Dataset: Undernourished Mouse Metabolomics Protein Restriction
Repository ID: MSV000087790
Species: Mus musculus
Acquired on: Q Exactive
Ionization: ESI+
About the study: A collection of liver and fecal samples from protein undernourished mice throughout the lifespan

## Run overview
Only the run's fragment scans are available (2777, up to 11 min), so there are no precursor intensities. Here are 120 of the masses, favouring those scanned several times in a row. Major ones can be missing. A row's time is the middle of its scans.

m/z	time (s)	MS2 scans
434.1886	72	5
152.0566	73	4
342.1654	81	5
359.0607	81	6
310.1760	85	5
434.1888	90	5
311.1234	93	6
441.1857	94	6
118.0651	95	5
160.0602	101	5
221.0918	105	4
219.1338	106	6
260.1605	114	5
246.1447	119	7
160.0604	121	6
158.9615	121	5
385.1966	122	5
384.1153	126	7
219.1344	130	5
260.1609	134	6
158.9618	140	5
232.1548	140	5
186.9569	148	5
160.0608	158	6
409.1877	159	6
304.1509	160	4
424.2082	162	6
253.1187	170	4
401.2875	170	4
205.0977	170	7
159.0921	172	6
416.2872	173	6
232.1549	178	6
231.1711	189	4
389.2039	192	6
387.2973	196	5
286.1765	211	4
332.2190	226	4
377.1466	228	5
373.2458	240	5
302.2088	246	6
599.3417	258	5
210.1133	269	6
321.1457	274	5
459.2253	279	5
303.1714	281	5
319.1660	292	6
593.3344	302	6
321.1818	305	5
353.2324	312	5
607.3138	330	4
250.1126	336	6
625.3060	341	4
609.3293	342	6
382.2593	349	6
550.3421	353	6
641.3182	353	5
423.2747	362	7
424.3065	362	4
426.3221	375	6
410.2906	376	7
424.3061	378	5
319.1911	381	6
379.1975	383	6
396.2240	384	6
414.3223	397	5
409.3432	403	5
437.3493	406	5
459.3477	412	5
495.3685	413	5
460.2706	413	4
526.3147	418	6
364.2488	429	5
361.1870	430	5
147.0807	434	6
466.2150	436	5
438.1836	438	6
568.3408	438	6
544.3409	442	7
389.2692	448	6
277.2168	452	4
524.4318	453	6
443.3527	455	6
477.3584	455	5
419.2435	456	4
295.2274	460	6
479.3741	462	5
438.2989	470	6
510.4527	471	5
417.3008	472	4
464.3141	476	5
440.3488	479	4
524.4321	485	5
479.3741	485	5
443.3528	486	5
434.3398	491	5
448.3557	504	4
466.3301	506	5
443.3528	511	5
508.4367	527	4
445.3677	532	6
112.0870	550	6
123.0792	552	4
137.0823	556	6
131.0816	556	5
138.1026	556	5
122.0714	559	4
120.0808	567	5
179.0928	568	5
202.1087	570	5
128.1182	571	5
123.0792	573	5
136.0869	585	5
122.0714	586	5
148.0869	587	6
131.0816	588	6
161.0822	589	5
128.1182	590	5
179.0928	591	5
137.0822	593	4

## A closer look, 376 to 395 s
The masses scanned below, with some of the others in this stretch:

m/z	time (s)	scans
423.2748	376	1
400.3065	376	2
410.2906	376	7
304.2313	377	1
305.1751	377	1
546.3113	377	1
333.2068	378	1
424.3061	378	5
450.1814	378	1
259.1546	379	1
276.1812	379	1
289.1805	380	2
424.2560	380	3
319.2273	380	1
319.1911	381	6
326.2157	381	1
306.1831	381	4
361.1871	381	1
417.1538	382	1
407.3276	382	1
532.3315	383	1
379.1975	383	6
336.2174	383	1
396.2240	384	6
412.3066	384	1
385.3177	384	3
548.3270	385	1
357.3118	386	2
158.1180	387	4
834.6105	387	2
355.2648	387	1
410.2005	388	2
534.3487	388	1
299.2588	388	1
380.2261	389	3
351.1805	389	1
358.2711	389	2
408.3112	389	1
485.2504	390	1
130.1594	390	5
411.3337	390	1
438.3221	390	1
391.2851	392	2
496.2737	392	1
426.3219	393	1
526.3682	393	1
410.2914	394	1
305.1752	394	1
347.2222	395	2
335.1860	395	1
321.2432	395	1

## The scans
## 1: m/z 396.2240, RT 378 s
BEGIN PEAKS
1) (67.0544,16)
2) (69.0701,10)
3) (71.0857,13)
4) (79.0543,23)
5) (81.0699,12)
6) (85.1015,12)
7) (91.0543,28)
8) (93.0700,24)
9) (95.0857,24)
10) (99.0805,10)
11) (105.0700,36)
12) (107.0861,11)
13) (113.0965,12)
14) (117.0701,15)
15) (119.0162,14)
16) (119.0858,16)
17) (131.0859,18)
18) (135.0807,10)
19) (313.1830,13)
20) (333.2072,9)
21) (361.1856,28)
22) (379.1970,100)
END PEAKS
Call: C17H34NO9+ fits the precursor's mass; [M+NH4]+ of C17H30O9. Structure not assigned.
Peak formulas, by exact mass:
67.0544 C5H7+
69.0701 C5H9+
71.0857 C5H11+
79.0543 C6H7+
81.0699 C6H9+
85.1015 C6H13+
91.0543 C7H7+
93.0700 C7H9+
95.0857 C7H11+
99.0805 C6H11O+
105.0700 C8H9+
107.0861 C8H11+
113.0965 C7H13O+
117.0701 C9H9+
119.0858 C9H11+
131.0859 C10H11+
135.0807 C9H11O+
361.1856 C17H29O8+ (loss of H2O + NH3)
379.1970 C17H31O9+ (loss of NH3)

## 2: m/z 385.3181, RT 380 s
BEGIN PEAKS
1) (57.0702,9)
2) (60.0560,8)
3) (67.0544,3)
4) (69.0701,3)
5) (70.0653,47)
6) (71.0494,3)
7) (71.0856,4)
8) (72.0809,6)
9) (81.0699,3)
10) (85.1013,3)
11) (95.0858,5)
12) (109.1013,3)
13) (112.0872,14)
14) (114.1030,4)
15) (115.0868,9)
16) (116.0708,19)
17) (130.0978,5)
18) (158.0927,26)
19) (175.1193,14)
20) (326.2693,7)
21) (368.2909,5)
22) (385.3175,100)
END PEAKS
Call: C20H40N4O3, seen as [M+H]+. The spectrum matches C14:0 N-Acyl Arginine, CCCCCCCCCCCCCC(=O)NC(CCCN=C(N)N)C(=O)O (MSI level 2). Branching and double-bond position are not determined by this spectrum.
Peak formulas, by exact mass:
57.0702 C4H9+
67.0544 C5H7+
69.0701 C5H9+
70.0653 C4H8N+
71.0494 C4H7O+
71.0856 C5H11+
72.0809 C4H10N+
81.0699 C6H9+
85.1013 C6H13+
95.0858 C7H11+
109.1013 C8H13+
112.0872 C5H10N3+
114.1030 C5H12N3+
115.0868 C5H11N2O+
116.0708 C5H10NO2+
130.0978 C5H12N3O+
158.0927 C6H12N3O2+
175.1193 C6H15N4O2+
326.2693 C19H36NO3+ (loss of CH5N3)
368.2909 C20H38N3O3+ (loss of NH3)
385.3175 C20H41N4O3+ precursor

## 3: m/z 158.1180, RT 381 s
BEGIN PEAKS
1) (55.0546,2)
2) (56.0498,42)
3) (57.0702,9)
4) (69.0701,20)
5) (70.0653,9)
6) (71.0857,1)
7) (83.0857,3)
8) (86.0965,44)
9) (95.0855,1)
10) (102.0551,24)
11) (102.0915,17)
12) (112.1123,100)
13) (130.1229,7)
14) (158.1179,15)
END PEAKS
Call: C8H16NO2+; most likely C8H15NO2 as [M+H]+. No structure assigned.
Peak formulas, by exact mass:
56.0498 C3H6N+
57.0702 C4H9+
69.0701 C5H9+ (loss of C3H7NO2)
70.0653 C4H8N+ (loss of C4H8O2)
86.0965 C5H12N+ (loss of C3H4O2)
102.0551 C4H8NO2+ (loss of C4H8)
102.0915 C5H12NO+ (loss of C3H4O)
112.1123 C7H14N+ (loss of CH2O2)
130.1229 C7H16NO+ (loss of CO)
158.1179 C8H16NO2+ precursor
Ranked candidates for C8H15NO2 [M+H]+:
2-(ethenylamino)-4-methylpentanoic acid, C=CNC(CC(C)C)C(=O)O: 13%
2-methyl-4-(2-methylpropyl)-1,3-oxazolidin-5-one, CC(C)CC1NC(C)OC1=O: 4%
something else: 83%

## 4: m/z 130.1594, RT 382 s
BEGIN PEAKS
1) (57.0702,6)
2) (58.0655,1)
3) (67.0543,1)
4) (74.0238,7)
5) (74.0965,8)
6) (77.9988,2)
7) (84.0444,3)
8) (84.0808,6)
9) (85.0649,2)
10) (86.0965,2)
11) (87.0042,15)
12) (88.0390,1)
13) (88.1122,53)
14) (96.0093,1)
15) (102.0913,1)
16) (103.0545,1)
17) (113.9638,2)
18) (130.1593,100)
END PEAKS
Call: Ion formula C8H20N+; adduct and structure open. Likely class: Organonitrogen compounds.
Peak formulas, by exact mass:
57.0702 C4H9+ (loss of C4H11N)
74.0965 C4H12N+ (loss of C4H8)
88.1122 C5H14N+ (loss of C3H6)
130.1593 C8H20N+ precursor

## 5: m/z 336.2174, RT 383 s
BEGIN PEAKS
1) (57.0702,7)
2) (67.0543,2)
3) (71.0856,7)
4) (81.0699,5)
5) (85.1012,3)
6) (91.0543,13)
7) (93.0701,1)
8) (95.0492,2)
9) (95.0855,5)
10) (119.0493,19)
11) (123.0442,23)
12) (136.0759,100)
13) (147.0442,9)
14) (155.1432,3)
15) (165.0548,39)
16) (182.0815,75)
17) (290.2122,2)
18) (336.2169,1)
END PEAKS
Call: [M+H]+ of C10:0 N-Acyl Tyrosine (C19H29NO4); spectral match. CCCCCCCCCC(=O)NC(Cc1ccc(O)cc1)C(=O)O A positional isomer or stereoisomer could give the same spectrum. Belongs to Carboxylic acids and derivatives.
Peak formulas, by exact mass:
57.0702 C4H9+
67.0543 C5H7+
71.0856 C5H11+
81.0699 C6H9+
85.1012 C6H13+
91.0543 C7H7+ benzyl/tropylium
95.0492 C6H7O+
95.0855 C7H11+
119.0493 C8H7O+
123.0442 C7H7O2+
136.0759 C8H10NO+ tyrosine immonium
147.0442 C9H7O2+
155.1432 C10H19O+
165.0548 C9H9O3+
182.0815 C9H12NO3+
290.2122 C18H28NO2+ (loss of CH2O2)
336.2169 C19H30NO4+ precursor

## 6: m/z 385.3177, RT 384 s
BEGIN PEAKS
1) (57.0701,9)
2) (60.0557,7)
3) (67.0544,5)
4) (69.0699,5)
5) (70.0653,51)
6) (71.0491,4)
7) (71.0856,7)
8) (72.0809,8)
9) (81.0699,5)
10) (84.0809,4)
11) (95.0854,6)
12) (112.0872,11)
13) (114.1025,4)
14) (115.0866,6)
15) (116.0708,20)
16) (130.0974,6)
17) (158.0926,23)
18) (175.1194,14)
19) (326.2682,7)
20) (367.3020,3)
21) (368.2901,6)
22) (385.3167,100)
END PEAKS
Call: Neutral formula C20H40N4O3 ([M+H]+); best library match C14:0 N-Acyl Arginine, SMILES CCCCCCCCCCCCCC(=O)NC(CCCN=C(N)N)C(=O)O. Branching and double-bond position are not determined by this spectrum.
Peak formulas, by exact mass:
57.0701 C4H9+
67.0544 C5H7+
69.0699 C5H9+
70.0653 C4H8N+
71.0491 C4H7O+
71.0856 C5H11+
72.0809 C4H10N+
81.0699 C6H9+
95.0854 C7H11+
112.0872 C5H10N3+
114.1025 C5H12N3+
115.0866 C5H11N2O+
116.0708 C5H10NO2+
130.0974 C5H12N3O+
158.0926 C6H12N3O2+
175.1194 C6H15N4O2+
368.2901 C20H38N3O3+ (loss of NH3)
385.3167 C20H41N4O3+ precursor

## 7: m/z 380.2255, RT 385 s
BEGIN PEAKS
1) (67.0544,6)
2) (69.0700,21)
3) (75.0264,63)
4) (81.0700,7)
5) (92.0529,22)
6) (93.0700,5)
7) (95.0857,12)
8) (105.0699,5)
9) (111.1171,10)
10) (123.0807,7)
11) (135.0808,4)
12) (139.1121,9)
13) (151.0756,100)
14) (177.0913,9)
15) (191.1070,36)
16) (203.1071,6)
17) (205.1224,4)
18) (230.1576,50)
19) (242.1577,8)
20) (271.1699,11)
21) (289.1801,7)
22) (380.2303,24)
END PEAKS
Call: C21H34NO3S+; most likely C21H33NO3S as [M+H]+. No structure assigned. Likely class: Benzopyrans.
Peak formulas, by exact mass:
67.0544 C5H7+
69.0700 C5H9+
75.0264 C3H7S+
81.0700 C6H9+
92.0529 C3H10NS+
93.0700 C7H9+
95.0857 C7H11+
105.0699 C8H9+
111.1171 C8H15+
123.0807 C8H11O+
135.0808 C9H11O+
139.1121 C9H15O+
151.0756 C9H11O2+
177.0913 C11H13O2+
191.1070 C12H15O2+
203.1071 C13H15O2+
205.1224 C13H17O2+
230.1576 C12H24NOS+
242.1577 C13H24NOS+
271.1699 C18H23O2+
289.1801 C18H25O3+ (loss of C3H9NS)
380.2303 C21H34NO3S+ precursor
Ranked candidates for C21H33NO3S [M+H]+:
CSCCNC(=O)C(C)CCCC1(C)CCc2cc(O)c(C)c(C)c2O1 (in silico): 21%
something else: 79%

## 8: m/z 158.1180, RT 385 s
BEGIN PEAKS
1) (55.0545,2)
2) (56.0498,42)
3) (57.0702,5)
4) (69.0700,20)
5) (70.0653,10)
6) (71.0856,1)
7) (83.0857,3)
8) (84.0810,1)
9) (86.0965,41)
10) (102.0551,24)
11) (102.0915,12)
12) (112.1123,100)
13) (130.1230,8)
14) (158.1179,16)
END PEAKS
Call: C8H16NO2+; most likely C8H15NO2 as [M+H]+. No structure assigned.
Peak formulas, by exact mass:
56.0498 C3H6N+
57.0702 C4H9+
69.0700 C5H9+ (loss of C3H7NO2)
70.0653 C4H8N+ (loss of C4H8O2)
86.0965 C5H12N+ (loss of C3H4O2)
102.0551 C4H8NO2+ (loss of C4H8)
102.0915 C5H12NO+ (loss of C3H4O)
112.1123 C7H14N+ (loss of CH2O2)
130.1230 C7H16NO+ (loss of CO)
158.1179 C8H16NO2+ precursor
Ranked candidates for C8H15NO2 [M+H]+:
2-(ethenylamino)-4-methylpentanoic acid, C=CNC(CC(C)C)C(=O)O: 13%
2-methyl-4-(2-methylpropyl)-1,3-oxazolidin-5-one, CC(C)CC1NC(C)OC1=O: 4%
something else: 83%

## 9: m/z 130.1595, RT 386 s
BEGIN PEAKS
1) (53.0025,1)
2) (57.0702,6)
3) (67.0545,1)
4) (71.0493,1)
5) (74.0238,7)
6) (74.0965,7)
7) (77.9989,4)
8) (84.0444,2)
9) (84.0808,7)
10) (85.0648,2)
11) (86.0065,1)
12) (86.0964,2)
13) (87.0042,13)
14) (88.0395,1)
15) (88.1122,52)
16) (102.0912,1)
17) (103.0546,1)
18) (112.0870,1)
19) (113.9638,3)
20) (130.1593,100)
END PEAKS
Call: Ion formula C8H20N+; adduct and structure open. Likely class: Organonitrogen compounds.
Peak formulas, by exact mass:
57.0702 C4H9+ (loss of C4H11N)
74.0965 C4H12N+ (loss of C4H8)
86.0964 C5H12N+ (loss of C3H8)
88.1122 C5H14N+ (loss of C3H6)
130.1593 C8H20N+ precursor

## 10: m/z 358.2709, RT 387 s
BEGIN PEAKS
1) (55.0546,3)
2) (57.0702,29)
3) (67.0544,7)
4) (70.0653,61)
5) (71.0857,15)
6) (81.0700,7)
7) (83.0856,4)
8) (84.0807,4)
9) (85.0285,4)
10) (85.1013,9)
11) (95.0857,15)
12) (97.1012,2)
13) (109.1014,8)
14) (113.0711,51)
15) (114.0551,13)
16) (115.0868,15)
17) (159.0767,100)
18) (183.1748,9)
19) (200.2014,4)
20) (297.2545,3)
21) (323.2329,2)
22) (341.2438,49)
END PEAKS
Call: [M+H]+, C18H35N3O4, CCCCCCCCCCCC(=O)NC(CCCNC(N)=O)C(=O)O, Citrulline-C12:0 [level 2] Chain isomers are possible.
Peak formulas, by exact mass:
55.0546 C4H7+
57.0702 C4H9+
67.0544 C5H7+
70.0653 C4H8N+
71.0857 C5H11+
81.0700 C6H9+
83.0856 C6H11+
85.1013 C6H13+
95.0857 C7H11+
97.1012 C7H13+
109.1014 C8H13+
113.0711 C5H9N2O+
114.0551 C5H8NO2+
115.0868 C5H11N2O+
159.0767 C6H11N2O3+
183.1748 C12H23O+
200.2014 C12H26NO+

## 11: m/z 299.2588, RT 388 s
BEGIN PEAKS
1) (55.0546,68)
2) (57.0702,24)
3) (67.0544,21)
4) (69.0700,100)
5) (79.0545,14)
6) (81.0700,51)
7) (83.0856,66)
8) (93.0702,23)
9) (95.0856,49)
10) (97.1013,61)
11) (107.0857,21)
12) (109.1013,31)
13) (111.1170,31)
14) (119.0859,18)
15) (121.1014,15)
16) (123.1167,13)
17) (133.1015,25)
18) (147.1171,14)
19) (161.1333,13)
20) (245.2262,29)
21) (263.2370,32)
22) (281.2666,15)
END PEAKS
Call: Ion formula C18H35O3+; adduct and structure open.
Peak formulas, by exact mass:
55.0546 C4H7+
57.0702 C4H9+
67.0544 C5H7+
69.0700 C5H9+
79.0545 C6H7+
81.0700 C6H9+
83.0856 C6H11+
93.0702 C7H9+
95.0856 C7H11+
97.1013 C7H13+
107.0857 C8H11+
109.1013 C8H13+
111.1170 C8H15+
119.0859 C9H11+
121.1014 C9H13+
123.1167 C9H15+
133.1015 C10H13+
147.1171 C11H15+
161.1333 C12H17+
245.2262 C18H29+ (loss of 3 H2O)
263.2370 C18H31O+ (loss of 2 H2O)

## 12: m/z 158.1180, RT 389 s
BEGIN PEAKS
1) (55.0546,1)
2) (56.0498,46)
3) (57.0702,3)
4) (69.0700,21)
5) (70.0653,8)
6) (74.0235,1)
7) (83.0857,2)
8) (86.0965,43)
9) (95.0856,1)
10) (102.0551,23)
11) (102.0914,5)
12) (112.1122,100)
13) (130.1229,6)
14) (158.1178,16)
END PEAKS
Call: C8H16NO2+; most likely C8H15NO2 as [M+H]+. No structure assigned.
Peak formulas, by exact mass:
56.0498 C3H6N+
69.0700 C5H9+ (loss of C3H7NO2)
70.0653 C4H8N+ (loss of C4H8O2)
86.0965 C5H12N+ (loss of C3H4O2)
102.0551 C4H8NO2+ (loss of C4H8)
102.0914 C5H12NO+ (loss of C3H4O)
112.1122 C7H14N+ (loss of CH2O2)
130.1229 C7H16NO+ (loss of CO)
158.1178 C8H16NO2+ precursor
Ranked candidates for C8H15NO2 [M+H]+:
2-(ethenylamino)-4-methylpentanoic acid, C=CNC(CC(C)C)C(=O)O: 13%
2-methyl-4-(2-methylpropyl)-1,3-oxazolidin-5-one, CC(C)CC1NC(C)OC1=O: 4%
something else: 83%

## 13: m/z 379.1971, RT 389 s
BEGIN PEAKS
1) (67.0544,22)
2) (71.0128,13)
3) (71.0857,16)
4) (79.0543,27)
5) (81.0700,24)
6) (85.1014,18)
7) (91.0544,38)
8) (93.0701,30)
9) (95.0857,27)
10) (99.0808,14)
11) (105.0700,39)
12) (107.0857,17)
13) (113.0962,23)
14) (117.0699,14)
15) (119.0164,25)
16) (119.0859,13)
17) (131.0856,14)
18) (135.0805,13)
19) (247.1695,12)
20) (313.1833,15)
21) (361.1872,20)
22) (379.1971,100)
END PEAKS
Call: Comes out with scan 1, and together they fit one molecule, C17H30O9, as [M+NH4]+ there and [M+H]+ here. The ion is then C17H31O9+.
Peak formulas, by exact mass:
67.0544 C5H7+
71.0128 C3H3O2+
71.0857 C5H11+
79.0543 C6H7+
81.0700 C6H9+
85.1014 C6H13+
91.0544 C7H7+
93.0701 C7H9+
95.0857 C7H11+
99.0808 C6H11O+
105.0700 C8H9+
107.0857 C8H11+
113.0962 C7H13O+
117.0699 C9H9+
119.0859 C9H11+
131.0856 C10H11+
135.0805 C9H11O+
247.1695 C16H23O2+
361.1872 C17H29O8+ (loss of H2O)
379.1971 C17H31O9+ precursor

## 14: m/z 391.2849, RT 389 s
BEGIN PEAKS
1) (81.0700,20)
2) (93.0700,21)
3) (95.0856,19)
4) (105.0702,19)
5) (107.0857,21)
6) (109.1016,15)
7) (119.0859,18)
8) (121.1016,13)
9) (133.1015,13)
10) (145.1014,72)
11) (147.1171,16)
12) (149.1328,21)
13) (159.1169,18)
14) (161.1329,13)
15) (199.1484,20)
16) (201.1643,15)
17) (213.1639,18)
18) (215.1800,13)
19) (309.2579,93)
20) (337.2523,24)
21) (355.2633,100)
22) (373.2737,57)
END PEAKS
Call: Neutral formula C24H38O4 ([M+H]+); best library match 12-Ketolithocholic acid, SMILES CC(CCC(=O)O)C1CCC2C3CCC4CC(O)CCC4(C)C3CC(=O)C12C. Belongs to Steroids and steroid derivatives.
Peak formulas, by exact mass:
81.0700 C6H9+
93.0700 C7H9+
95.0856 C7H11+
105.0702 C8H9+
107.0857 C8H11+
109.1016 C8H13+
119.0859 C9H11+
121.1016 C9H13+
133.1015 C10H13+
145.1014 C11H13+
147.1171 C11H15+
149.1328 C11H17+
159.1169 C12H15+
161.1329 C12H17+
199.1484 C15H19+
201.1643 C15H21+
213.1639 C16H21+
215.1800 C16H23+
309.2579 C23H33+
337.2523 C24H33O+ (loss of 3 H2O)
355.2633 C24H35O2+ (loss of 2 H2O)
373.2737 C24H37O3+ (loss of H2O)

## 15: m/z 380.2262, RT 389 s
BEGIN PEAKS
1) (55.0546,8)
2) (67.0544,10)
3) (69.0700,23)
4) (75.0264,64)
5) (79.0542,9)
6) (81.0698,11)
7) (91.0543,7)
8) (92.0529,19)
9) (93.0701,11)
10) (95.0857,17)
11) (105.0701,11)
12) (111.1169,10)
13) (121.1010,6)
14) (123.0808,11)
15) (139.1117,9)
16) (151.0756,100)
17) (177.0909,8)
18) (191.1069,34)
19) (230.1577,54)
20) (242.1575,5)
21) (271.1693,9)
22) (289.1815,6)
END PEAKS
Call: C21H34NO3S+; most likely C21H33NO3S as [M+H]+. No structure assigned. Likely class: Benzopyrans.
Peak formulas, by exact mass:
55.0546 C4H7+
67.0544 C5H7+
69.0700 C5H9+
75.0264 C3H7S+
79.0542 C6H7+
81.0698 C6H9+
91.0543 C7H7+
92.0529 C3H10NS+
93.0701 C7H9+
95.0857 C7H11+
105.0701 C8H9+
111.1169 C8H15+
121.1010 C9H13+
123.0808 C8H11O+
139.1117 C9H15O+
151.0756 C9H11O2+
177.0909 C11H13O2+
191.1069 C12H15O2+
230.1577 C12H24NOS+
242.1575 C13H24NOS+
271.1693 C18H23O2+
289.1815 C18H25O3+ (loss of C3H9NS)
Ranked candidates for C21H33NO3S [M+H]+:
CSCCNC(=O)C(C)CCCC1(C)CCc2cc(O)c(C)c(C)c2O1 (in silico): 21%
something else: 79%

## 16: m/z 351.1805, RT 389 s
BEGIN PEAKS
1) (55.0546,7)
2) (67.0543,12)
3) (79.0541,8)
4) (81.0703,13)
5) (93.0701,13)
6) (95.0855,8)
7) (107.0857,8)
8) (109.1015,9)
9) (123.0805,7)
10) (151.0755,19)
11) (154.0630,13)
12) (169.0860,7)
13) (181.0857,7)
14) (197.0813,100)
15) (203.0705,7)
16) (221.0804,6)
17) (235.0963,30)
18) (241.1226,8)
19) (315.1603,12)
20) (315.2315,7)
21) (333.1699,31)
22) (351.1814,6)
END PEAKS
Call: C19H27O6+; most likely C19H26O6 as [M+H]+. No structure assigned. Likely class: Prenol lipids.
Peak formulas, by exact mass:
55.0546 C4H7+
67.0543 C5H7+
79.0541 C6H7+
81.0703 C6H9+
93.0701 C7H9+
95.0855 C7H11+
107.0857 C8H11+
109.1015 C8H13+
123.0805 C8H11O+
151.0755 C9H11O2+
154.0630 C8H10O3+•
169.0860 C9H13O3+
181.0857 C10H13O3+
197.0813 C10H13O4+
203.0705 C12H11O3+
221.0804 C12H13O4+
235.0963 C13H15O4+
241.1226 C16H17O2+
315.1603 C19H23O4+ (loss of 2 H2O)
333.1699 C19H25O5+ (loss of H2O)
351.1814 C19H27O6+ precursor

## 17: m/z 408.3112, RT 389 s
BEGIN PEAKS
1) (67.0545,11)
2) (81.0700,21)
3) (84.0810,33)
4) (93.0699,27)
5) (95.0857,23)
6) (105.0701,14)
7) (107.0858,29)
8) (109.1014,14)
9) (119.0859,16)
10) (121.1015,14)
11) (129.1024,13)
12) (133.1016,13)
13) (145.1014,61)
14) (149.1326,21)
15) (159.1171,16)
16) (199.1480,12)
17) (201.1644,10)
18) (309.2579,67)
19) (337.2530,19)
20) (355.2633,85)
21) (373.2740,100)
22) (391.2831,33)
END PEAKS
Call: Elutes with scan 14, and the two masses fit one molecule, C24H38O4, as [M+H]+ there and [M+NH4]+ here. The ion is then C24H42NO4+.
Peak formulas, by exact mass:
67.0545 C5H7+
81.0700 C6H9+
93.0699 C7H9+
95.0857 C7H11+
105.0701 C8H9+
107.0858 C8H11+
109.1014 C8H13+
119.0859 C9H11+
121.1015 C9H13+
133.1016 C10H13+
145.1014 C11H13+
149.1326 C11H17+
159.1171 C12H15+
199.1480 C15H19+
201.1644 C15H21+
309.2579 C23H33+
337.2530 C24H33O+
355.2633 C24H35O2+ (loss of 2 H2O + NH3)
373.2740 C24H37O3+ (loss of H2O + NH3)
391.2831 C24H39O4+ (loss of NH3)

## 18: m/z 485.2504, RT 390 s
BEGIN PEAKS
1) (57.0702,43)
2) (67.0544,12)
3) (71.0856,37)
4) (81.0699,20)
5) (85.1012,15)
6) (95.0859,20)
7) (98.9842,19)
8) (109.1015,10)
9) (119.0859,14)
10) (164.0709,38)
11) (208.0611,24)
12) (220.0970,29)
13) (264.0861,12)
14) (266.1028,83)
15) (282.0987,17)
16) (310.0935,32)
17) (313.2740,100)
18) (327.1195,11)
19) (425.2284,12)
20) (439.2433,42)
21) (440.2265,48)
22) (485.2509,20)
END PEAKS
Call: Formula C23H36N2O9 ([M+H]+), rings plus double bonds: 7. No structure assigned.
Peak formulas, by exact mass:
57.0702 C4H9+
67.0544 C5H7+
71.0856 C5H11+
81.0699 C6H9+
85.1012 C6H13+
95.0859 C7H11+
109.1015 C8H13+
119.0859 C9H11+
164.0709 C9H10NO2+
208.0611 C10H10NO4+
220.0970 C12H14NO3+
264.0861 C13H14NO5+
266.1028 C13H16NO5+
282.0987 C13H16NO6+
310.0935 C14H16NO7+
327.1195 C14H19N2O7+
425.2284 C21H33N2O7+ (loss of C2H4O2)
439.2433 C22H35N2O7+ (loss of CH2O2)
440.2265 C22H34NO8+ (loss of CH3NO)
485.2509 C23H37N2O9+ precursor

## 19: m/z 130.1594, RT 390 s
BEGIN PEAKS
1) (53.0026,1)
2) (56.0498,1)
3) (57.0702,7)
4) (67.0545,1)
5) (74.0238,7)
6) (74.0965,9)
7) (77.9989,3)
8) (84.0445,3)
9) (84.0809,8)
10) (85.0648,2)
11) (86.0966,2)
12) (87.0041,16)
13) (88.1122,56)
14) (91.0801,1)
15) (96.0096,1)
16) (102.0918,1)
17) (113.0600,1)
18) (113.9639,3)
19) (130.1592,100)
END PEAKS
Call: Ion formula C8H20N+; adduct and structure open. Likely class: Organonitrogen compounds.
Peak formulas, by exact mass:
57.0702 C4H9+ (loss of C4H11N)
74.0965 C4H12N+ (loss of C4H8)
86.0966 C5H12N+ (loss of C3H8)
88.1122 C5H14N+ (loss of C3H6)
130.1592 C8H20N+ precursor

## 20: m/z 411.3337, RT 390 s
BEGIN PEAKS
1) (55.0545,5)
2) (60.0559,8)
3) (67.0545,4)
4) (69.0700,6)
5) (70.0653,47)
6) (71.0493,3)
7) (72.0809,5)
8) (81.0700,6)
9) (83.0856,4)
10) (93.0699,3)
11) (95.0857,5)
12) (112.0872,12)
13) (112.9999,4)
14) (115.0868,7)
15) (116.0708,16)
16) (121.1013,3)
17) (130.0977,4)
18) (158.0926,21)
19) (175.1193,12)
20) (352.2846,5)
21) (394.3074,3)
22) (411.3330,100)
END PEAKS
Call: FA 16:1 amide of arginine, C22H42N4O3, [M+H]+ (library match). Double-bond position and branching are not determined. Class: N-acyl amide.
Peak formulas, by exact mass:
55.0545 C4H7+
67.0545 C5H7+
69.0700 C5H9+
70.0653 C4H8N+
71.0493 C4H7O+
72.0809 C4H10N+
81.0700 C6H9+
83.0856 C6H11+
93.0699 C7H9+
95.0857 C7H11+
112.0872 C5H10N3+
115.0868 C5H11N2O+
116.0708 C5H10NO2+
121.1013 C9H13+
130.0977 C5H12N3O+
158.0926 C6H12N3O2+
175.1193 C6H15N4O2+
352.2846 C21H38NO3+ (loss of CH5N3)
411.3330 C22H43N4O3+ precursor

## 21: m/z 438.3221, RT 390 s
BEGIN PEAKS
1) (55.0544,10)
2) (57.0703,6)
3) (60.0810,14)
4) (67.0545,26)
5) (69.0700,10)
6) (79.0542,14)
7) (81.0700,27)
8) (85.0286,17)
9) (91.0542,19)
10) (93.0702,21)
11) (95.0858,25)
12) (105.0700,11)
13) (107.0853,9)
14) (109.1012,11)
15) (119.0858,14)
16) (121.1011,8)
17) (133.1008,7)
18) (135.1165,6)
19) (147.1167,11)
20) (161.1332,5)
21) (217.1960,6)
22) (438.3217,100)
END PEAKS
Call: Fragments are those of a acylcarnitine. Mass fits CAR 18:3;O, C25H43NO5, as [M+H]+.
Peak formulas, by exact mass:
55.0544 C4H7+
57.0703 C4H9+
60.0810 C3H10N+
67.0545 C5H7+
69.0700 C5H9+
79.0542 C6H7+
81.0700 C6H9+
85.0286 C4H5O2+
91.0542 C7H7+
93.0702 C7H9+
95.0858 C7H11+
105.0700 C8H9+
107.0853 C8H11+
109.1012 C8H13+
119.0858 C9H11+
121.1011 C9H13+
133.1008 C10H13+
135.1165 C10H15+
147.1167 C11H15+
161.1332 C12H17+
217.1960 C16H25+
438.3217 C25H44NO5+ precursor

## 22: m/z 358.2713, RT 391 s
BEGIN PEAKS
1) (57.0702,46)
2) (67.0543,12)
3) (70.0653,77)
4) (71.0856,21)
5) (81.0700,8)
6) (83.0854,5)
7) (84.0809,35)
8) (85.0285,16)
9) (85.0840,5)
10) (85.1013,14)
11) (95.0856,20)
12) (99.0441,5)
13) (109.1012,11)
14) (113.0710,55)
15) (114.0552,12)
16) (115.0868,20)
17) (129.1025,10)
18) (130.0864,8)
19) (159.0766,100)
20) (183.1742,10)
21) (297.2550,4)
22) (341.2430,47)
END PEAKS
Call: C18H35N3O4, [M+H]+: Citrulline-C12:0 or an isomer (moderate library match). CCCCCCCCCCCC(=O)NC(CCCNC(N)=O)C(=O)O The spectrum does not place double bonds or branches.
Peak formulas, by exact mass:
57.0702 C4H9+
67.0543 C5H7+
70.0653 C4H8N+
71.0856 C5H11+
81.0700 C6H9+
83.0854 C6H11+
85.1013 C6H13+
95.0856 C7H11+
109.1012 C8H13+
113.0710 C5H9N2O+
114.0552 C5H8NO2+
115.0868 C5H11N2O+
159.0766 C6H11N2O3+
183.1742 C12H23O+

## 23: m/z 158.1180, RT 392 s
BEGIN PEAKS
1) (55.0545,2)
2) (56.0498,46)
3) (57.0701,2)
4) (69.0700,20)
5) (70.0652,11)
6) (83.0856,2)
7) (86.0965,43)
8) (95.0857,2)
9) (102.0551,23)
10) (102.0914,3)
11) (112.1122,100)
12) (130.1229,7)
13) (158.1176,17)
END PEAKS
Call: C8H16NO2+; most likely C8H15NO2 as [M+H]+. No structure assigned. Likely class: Carboxylic acids and derivatives.
Peak formulas, by exact mass:
56.0498 C3H6N+
69.0700 C5H9+ (loss of C3H7NO2)
70.0652 C4H8N+ (loss of C4H8O2)
86.0965 C5H12N+ (loss of C3H4O2)
102.0551 C4H8NO2+ (loss of C4H8)
112.1122 C7H14N+ (loss of CH2O2)
130.1229 C7H16NO+ (loss of CO)
158.1176 C8H16NO2+ precursor
Ranked candidates for C8H15NO2 [M+H]+:
2-(ethenylamino)-4-methylpentanoic acid, C=CNC(CC(C)C)C(=O)O: 13%
2-methyl-4-(2-methylpropyl)-1,3-oxazolidin-5-one, CC(C)CC1NC(C)OC1=O: 4%
something else: 83%

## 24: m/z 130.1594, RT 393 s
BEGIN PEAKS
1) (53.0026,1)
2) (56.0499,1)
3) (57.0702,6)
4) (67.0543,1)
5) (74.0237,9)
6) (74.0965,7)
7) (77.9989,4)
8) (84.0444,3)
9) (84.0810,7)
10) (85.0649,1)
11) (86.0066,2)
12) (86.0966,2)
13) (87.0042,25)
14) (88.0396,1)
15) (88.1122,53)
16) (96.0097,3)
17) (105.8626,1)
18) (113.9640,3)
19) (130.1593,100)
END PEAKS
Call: Ion formula C8H20N+; adduct and structure open. Likely class: Organonitrogen compounds.
Peak formulas, by exact mass:
57.0702 C4H9+ (loss of C4H11N)
74.0965 C4H12N+ (loss of C4H8)
88.1122 C5H14N+ (loss of C3H6)
130.1593 C8H20N+ precursor

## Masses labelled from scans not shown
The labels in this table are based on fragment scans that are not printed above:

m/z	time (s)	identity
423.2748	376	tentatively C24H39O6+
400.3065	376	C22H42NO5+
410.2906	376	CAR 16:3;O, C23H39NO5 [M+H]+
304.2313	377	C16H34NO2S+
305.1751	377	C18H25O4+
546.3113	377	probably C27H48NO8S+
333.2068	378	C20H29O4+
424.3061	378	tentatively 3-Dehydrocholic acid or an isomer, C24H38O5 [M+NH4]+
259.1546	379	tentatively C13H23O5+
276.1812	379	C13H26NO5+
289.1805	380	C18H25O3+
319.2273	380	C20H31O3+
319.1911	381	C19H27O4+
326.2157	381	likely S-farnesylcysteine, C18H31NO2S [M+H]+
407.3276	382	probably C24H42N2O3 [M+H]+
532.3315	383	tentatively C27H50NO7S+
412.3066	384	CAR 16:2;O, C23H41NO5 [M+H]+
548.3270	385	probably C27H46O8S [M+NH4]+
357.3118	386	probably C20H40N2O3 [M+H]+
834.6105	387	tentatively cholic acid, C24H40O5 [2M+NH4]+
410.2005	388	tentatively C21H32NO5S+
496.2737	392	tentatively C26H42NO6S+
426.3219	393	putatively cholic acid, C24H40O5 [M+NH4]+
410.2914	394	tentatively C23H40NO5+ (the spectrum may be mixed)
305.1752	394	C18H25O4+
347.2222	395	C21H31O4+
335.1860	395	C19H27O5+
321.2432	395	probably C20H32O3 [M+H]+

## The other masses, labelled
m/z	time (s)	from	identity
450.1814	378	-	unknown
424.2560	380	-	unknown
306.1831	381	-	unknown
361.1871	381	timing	probably [M+H-H2O]+ of the molecule that gives 396.2240 (C17H30O9)
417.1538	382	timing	probably [M+K]+ of the molecule that gives 396.2240 (C17H30O9)
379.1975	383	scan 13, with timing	probably [M+H]+ of the molecule that gives 396.2240 (C17H30O9)
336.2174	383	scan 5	putatively C10:0 N-Acyl Tyrosine, C19H29NO4 [M+H]+
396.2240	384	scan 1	probably C17H30O9 [M+NH4]+
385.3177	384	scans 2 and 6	putatively C14:0 N-Acyl Arginine or an isomer, C20H40N4O3 [M+H]+
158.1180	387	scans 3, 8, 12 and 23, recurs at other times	probably C8H15NO2 [M+H]+ (perhaps background, or a peak's tail)
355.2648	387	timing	probably [M+H-2H2O]+ of the molecule that gives 391.2851 (putatively 12-Ketolithocholic acid)
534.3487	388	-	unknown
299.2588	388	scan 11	C18H35O3+
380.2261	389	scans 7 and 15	probably C21H33NO3S [M+H]+
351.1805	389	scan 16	probably C19H26O6 [M+H]+
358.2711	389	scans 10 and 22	putatively Citrulline-C12:0 or an isomer, C18H35N3O4 [M+H]+
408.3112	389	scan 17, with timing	probably [M+NH4]+ of the molecule that gives 391.2851 (putatively 12-Ketolithocholic acid)
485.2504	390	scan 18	probably C23H36N2O9 [M+H]+
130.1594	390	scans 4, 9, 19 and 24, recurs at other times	C8H20N+ (perhaps background, or a peak's tail)
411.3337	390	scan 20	putatively FA 16:1 amide of arginine, C22H42N4O3 [M+H]+
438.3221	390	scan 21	CAR 18:3;O, C25H43NO5 [M+H]+
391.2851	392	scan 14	putatively 12-Ketolithocholic acid, C24H38O4 [M+H]+
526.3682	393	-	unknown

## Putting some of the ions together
- At 384 s, 4 masses probably come from one molecule, C17H30O9: 396.2240 [M+NH4]+, 379.1975 [M+H]+, 417.1538 [M+K]+ and 361.1871 [M+H-H2O]+.
- At 392 s, 3 masses probably come from one molecule, putatively 12-Ketolithocholic acid (C24H38O4): 391.2851 [M+H]+, 408.3112 [M+NH4]+ and 355.2648 [M+H-2H2O]+.